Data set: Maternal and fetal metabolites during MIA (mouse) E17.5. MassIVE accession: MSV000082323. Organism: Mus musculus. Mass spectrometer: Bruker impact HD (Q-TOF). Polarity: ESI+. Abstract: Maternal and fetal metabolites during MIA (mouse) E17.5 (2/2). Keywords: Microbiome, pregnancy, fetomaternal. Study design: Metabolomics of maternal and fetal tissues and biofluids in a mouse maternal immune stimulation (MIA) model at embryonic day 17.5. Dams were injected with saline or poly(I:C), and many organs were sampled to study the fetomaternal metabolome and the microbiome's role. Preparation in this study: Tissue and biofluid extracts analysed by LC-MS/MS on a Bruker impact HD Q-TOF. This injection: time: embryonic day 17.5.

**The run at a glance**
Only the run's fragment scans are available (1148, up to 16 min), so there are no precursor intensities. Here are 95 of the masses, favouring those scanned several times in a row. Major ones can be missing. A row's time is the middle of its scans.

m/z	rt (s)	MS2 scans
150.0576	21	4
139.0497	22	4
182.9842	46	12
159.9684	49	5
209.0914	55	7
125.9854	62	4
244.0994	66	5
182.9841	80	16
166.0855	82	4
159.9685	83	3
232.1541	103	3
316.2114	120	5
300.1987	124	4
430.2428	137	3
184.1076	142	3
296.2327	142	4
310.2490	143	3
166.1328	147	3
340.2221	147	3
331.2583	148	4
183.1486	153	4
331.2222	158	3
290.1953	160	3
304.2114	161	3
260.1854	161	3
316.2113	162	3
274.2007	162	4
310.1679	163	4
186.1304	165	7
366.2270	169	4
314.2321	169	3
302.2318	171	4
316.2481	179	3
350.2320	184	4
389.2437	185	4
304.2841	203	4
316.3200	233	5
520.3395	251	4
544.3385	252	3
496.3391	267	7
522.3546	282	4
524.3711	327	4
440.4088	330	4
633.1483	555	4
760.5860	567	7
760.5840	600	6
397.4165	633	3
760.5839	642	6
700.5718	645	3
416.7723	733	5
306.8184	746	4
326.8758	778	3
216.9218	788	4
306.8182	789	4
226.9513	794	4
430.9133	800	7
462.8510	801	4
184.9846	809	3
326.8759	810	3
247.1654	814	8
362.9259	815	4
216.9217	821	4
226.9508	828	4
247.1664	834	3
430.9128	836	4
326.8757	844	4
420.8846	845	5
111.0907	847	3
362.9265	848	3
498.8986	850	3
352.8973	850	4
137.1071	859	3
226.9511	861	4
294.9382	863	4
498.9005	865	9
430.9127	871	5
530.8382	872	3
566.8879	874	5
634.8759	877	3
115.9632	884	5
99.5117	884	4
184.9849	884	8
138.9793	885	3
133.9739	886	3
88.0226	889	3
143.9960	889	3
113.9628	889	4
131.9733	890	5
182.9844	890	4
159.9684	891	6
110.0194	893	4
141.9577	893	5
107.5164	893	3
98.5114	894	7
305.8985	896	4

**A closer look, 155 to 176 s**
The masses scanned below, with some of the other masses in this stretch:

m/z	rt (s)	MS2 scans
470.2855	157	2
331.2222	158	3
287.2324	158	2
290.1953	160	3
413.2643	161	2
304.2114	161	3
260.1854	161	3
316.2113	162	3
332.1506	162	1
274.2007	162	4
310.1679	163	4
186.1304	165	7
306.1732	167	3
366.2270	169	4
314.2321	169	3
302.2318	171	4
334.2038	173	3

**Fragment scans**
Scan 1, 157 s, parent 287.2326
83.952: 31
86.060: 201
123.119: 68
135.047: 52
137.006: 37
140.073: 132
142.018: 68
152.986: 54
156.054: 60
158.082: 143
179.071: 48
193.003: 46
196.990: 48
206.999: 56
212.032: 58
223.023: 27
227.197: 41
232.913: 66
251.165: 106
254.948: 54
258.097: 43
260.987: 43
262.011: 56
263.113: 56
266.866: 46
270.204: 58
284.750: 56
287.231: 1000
Losses from the precursor: NH3 to 270.204. Fragments with one fitting formula: 86.060 C4H8NO+. No confident formula. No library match.

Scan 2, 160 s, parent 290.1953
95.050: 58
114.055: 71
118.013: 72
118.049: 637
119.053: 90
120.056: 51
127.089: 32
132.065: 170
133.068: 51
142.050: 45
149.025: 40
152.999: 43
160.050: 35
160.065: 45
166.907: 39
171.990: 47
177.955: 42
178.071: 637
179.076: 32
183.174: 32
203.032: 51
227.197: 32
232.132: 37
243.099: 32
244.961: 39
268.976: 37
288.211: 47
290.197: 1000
Likely formula C14H27NO5 ([M+H]+, ion C14H28NO5+). Confidence 0.93. Likely class: Carboxylic acids and derivatives.
Peaks:
- 95.050 = C6H7O+
- 114.055 = C5H8NO2+
- 118.013 = C3H4NO4+
- 118.049 = C4H8NO3+
- 132.065 = C5H10NO3+
- 142.050 = C6H8NO3+
- 178.071 = C6H12NO5+
- 183.174 = C12H23O+
- 290.197 = precursor

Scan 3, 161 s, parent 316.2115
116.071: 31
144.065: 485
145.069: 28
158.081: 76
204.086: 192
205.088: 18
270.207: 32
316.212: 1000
Likely formula C16H29NO5 ([M+H]+, ion C16H30NO5+). Confidence 0.99. Likely class: Carboxylic acids and derivatives.
Peaks:
- 116.071 = C5H10NO2+
- 144.065 = C6H10NO3+
- 158.081 = C7H12NO3+
- 204.086 = C8H14NO5+
- 270.207 = C15H28NO3+ (CH2O2 lost)
- 316.212 = precursor

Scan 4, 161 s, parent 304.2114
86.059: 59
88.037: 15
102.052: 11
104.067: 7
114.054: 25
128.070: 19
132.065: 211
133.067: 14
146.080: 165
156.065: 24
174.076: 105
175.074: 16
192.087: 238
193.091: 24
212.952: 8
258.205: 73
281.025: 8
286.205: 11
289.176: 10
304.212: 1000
Likely formula C15H29NO5 ([M+H]+, ion C15H30NO5+). Confidence 0.99. Likely class: Carboxylic acids and derivatives.
Peaks:
- 86.059 = C4H8NO+
- 114.054 = C5H8NO2+
- 128.070 = C6H10NO2+
- 132.065 = C5H10NO3+
- 146.080 = C6H12NO3+
- 156.065 = C7H10NO3+
- 174.076 = C7H12NO4+
- 192.087 = C7H14NO5+
- 258.205 = C14H28NO3+ (CH2O2 lost)
- 304.212 = precursor

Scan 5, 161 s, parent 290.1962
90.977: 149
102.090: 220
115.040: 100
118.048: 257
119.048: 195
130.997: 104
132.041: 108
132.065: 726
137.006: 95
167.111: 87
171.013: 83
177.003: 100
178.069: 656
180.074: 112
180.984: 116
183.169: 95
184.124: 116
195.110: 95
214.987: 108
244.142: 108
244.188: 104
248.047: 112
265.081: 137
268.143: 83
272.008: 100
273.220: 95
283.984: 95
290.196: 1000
Likely formula C14H27NO5 ([M+H]+, ion C14H28NO5+).

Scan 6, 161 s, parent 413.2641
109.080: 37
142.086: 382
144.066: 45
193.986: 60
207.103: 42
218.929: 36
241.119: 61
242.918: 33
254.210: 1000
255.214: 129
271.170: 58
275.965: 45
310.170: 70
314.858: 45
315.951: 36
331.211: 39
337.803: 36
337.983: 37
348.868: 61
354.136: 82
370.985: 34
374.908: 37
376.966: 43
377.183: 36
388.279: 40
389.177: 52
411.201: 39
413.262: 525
Candidate ion formulas, none certain: C21H37N2O6+ 0.10. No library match.

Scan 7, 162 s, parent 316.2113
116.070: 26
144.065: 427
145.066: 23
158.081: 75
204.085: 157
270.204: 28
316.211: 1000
Likely formula C16H29NO5 ([M+H]+, ion C16H30NO5+). Confidence 0.99.
Peaks:
- 116.070 = C5H10NO2+
- 144.065 = C6H10NO3+
- 158.081 = C7H12NO3+
- 204.085 = C8H14NO5+
- 270.204 = C15H28NO3+ (CH2O2 lost)
- 316.211 = precursor

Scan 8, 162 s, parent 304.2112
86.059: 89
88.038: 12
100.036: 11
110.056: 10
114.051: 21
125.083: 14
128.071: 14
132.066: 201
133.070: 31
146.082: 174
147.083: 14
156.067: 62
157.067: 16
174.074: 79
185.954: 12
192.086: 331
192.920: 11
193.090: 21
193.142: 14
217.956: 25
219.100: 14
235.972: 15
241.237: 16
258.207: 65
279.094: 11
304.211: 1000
Likely formula C15H29NO5 ([M+H]+, ion C15H30NO5+). Confidence 0.97. Likely class: Carboxylic acids and derivatives.
Peaks:
- 86.059 = C4H8NO+
- 128.071 = C6H10NO2+
- 132.066 = C5H10NO3+
- 146.082 = C6H12NO3+
- 156.067 = C7H10NO3+
- 192.086 = C7H14NO5+
- 258.207 = C14H28NO3+ (CH2O2 lost)
- 304.211 = precursor

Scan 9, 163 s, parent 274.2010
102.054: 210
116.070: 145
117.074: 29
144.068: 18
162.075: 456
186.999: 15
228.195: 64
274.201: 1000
Likely formula C14H27NO4 ([M+H]+, ion C14H28NO4+). Confidence 0.95.
Peaks:
- 102.054 = C4H8NO2+
- 116.070 = C5H10NO2+
- 162.075 = C6H12NO4+
- 228.195 = C13H26NO2+ (CH2O2 lost)
- 274.201 = precursor

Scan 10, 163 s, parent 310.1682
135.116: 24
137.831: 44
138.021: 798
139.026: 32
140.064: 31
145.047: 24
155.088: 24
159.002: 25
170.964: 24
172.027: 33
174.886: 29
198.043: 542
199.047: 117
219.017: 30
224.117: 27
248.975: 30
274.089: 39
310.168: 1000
Candidate ion formulas, none certain: C13H28NO5S+ 0.19. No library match.

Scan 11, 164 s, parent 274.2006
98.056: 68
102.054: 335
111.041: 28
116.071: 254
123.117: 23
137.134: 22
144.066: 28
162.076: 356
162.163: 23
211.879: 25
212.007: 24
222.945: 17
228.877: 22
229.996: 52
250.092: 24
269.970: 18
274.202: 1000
Likely formula C14H27NO4 ([M+H]+, ion C14H28NO4+). Confidence 0.94.
Peaks:
- 102.054 = C4H8NO2+
- 116.071 = C5H10NO2+
- 123.117 = C9H15+
- 144.066 = C6H10NO3+
- 162.076 = C6H12NO4+
- 274.202 = precursor

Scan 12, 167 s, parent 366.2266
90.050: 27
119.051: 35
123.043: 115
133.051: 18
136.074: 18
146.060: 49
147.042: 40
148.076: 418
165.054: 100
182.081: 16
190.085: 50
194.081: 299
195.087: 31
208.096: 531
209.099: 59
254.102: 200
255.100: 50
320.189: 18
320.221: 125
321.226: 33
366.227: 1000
Likely formula C20H31NO5 ([M+H]+, ion C20H32NO5+). Confidence 0.95.
Peaks:
- 123.043 = C7H7O2+
- 146.060 = C9H8NO+
- 148.076 = C9H10NO+
- 165.054 = C9H9O3+
- 190.085 = C11H12NO2+
- 194.081 = C10H12NO3+
- 208.096 = C11H14NO3+
- 254.102 = C12H16NO5+
- 320.221 = C19H30NO3+ (CH2O2 lost)
- 366.227 = precursor

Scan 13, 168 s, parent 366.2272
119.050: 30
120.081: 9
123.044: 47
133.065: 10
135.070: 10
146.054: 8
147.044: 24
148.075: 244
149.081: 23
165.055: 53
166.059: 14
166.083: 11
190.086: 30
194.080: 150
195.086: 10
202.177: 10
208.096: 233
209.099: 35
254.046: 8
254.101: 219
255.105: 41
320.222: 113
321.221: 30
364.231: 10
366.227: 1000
Likely formula C20H31NO5 ([M+H]+, ion C20H32NO5+). Confidence 0.96.
Peaks:
- 119.050 = C8H7O+
- 123.044 = C7H7O2+
- 133.065 = C9H9O+
- 147.044 = C9H7O2+
- 148.075 = C9H10NO+
- 165.055 = C9H9O3+
- 190.086 = C11H12NO2+
- 194.080 = C10H12NO3+
- 208.096 = C11H14NO3+
- 254.101 = C12H16NO5+
- 320.222 = C19H30NO3+ (CH2O2 lost)
- 366.227 = precursor

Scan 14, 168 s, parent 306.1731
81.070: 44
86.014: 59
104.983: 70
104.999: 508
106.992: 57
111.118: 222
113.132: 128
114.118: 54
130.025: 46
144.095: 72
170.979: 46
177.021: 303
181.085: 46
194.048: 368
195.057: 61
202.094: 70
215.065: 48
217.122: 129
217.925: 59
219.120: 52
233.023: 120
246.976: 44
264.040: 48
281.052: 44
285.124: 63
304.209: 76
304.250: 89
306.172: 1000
Fragments with one fitting formula: 113.132 C8H17+, 111.118 C8H15+, 81.070 C6H9+. No confident formula. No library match.

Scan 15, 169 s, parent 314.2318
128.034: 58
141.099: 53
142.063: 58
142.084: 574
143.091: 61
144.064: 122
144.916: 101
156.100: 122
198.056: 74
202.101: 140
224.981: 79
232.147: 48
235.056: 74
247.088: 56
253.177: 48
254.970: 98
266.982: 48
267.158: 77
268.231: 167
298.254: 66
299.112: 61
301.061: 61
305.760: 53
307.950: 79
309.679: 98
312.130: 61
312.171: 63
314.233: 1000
The ion is C17H32NO4+. A better scan would help confirm this.

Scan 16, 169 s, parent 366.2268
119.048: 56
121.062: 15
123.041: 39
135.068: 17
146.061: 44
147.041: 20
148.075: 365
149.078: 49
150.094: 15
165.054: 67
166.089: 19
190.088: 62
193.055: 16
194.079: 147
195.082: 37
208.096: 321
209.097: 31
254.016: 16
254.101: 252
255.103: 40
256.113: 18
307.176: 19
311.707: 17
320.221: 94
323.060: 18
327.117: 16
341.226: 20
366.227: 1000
Likely formula C20H31NO5 ([M+H]+, ion C20H32NO5+). Confidence 0.95.
Peaks:
- 119.048 = C8H7O+
- 146.061 = C9H8NO+
- 148.075 = C9H10NO+
- 165.054 = C9H9O3+
- 208.096 = C11H14NO3+
- 254.101 = C12H16NO5+
- 320.221 = C19H30NO3+ (CH2O2 lost)
- 366.227 = precursor

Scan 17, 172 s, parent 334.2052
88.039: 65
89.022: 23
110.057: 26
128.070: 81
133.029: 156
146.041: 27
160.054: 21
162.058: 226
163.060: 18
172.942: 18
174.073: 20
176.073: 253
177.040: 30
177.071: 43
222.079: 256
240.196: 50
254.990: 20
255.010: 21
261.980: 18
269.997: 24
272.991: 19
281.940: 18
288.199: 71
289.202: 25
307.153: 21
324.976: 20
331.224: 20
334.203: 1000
Likely formula C16H31NO4S ([M+H]+, ion C16H32NO4S+). Confidence 0.94.
Peaks:
- 88.039 = C3H6NO2+
- 128.070 = C6H10NO2+
- 133.029 = C8H5O2+
- 162.058 = C6H12NO2S+
- 176.073 = C7H14NO2S+
- 222.079 = C8H16NO4S+
- 240.196 = C14H26NO2+ (C2H6O2S lost)
- 288.199 = C15H30NO2S+ (CH2O2 lost)
- 334.203 = precursor

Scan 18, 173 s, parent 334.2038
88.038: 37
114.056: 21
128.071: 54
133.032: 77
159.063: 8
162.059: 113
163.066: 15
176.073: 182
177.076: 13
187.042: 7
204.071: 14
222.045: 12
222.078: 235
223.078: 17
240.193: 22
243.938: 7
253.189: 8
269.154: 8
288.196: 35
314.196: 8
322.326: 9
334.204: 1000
Likely formula C16H31NO4S ([M+H]+, ion C16H32NO4S+). Confidence 0.97. Likely class: Carboxylic acids and derivatives.
Peaks:
- 114.056 = C5H8NO2+
- 128.071 = C6H10NO2+
- 133.032 = C5H9O2S+
- 162.059 = C6H12NO2S+
- 176.073 = C7H14NO2S+
- 222.078 = C8H16NO4S+
- 334.204 = precursor

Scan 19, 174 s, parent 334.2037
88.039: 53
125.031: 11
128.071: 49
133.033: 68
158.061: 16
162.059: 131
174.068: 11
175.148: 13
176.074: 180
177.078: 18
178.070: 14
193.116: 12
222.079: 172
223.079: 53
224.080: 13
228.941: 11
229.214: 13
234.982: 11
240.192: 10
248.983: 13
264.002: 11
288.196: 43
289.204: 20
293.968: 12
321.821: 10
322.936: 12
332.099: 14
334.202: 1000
Likely formula C16H31NO4S ([M+H]+, ion C16H32NO4S+). Confidence 0.95.
Peaks:
- 88.039 = C3H6NO2+
- 128.071 = C6H10NO2+
- 133.033 = C5H9O2S+
- 162.059 = C6H12NO2S+
- 175.148 = C13H19+
- 176.074 = C7H14NO2S+
- 178.070 = C10H12NS+
- 222.079 = C8H16NO4S+
- 334.202 = precursor

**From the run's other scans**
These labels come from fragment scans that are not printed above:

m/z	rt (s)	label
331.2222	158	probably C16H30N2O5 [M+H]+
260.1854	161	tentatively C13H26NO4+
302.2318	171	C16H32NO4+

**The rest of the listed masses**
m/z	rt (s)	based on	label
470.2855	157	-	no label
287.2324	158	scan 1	no label
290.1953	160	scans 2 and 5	probably C14H27NO5 [M+H]+
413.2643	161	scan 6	no label
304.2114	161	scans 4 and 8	probably C15H29NO5 [M+H]+
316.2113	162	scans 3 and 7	probably C16H29NO5 [M+H]+
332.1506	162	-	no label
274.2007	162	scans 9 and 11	probably C14H27NO4 [M+H]+
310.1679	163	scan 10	no label
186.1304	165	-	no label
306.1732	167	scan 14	no label
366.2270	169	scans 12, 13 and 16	probably C20H31NO5 [M+H]+
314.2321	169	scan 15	probably C17H32NO4+
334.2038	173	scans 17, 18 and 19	probably C16H31NO4S [M+H]+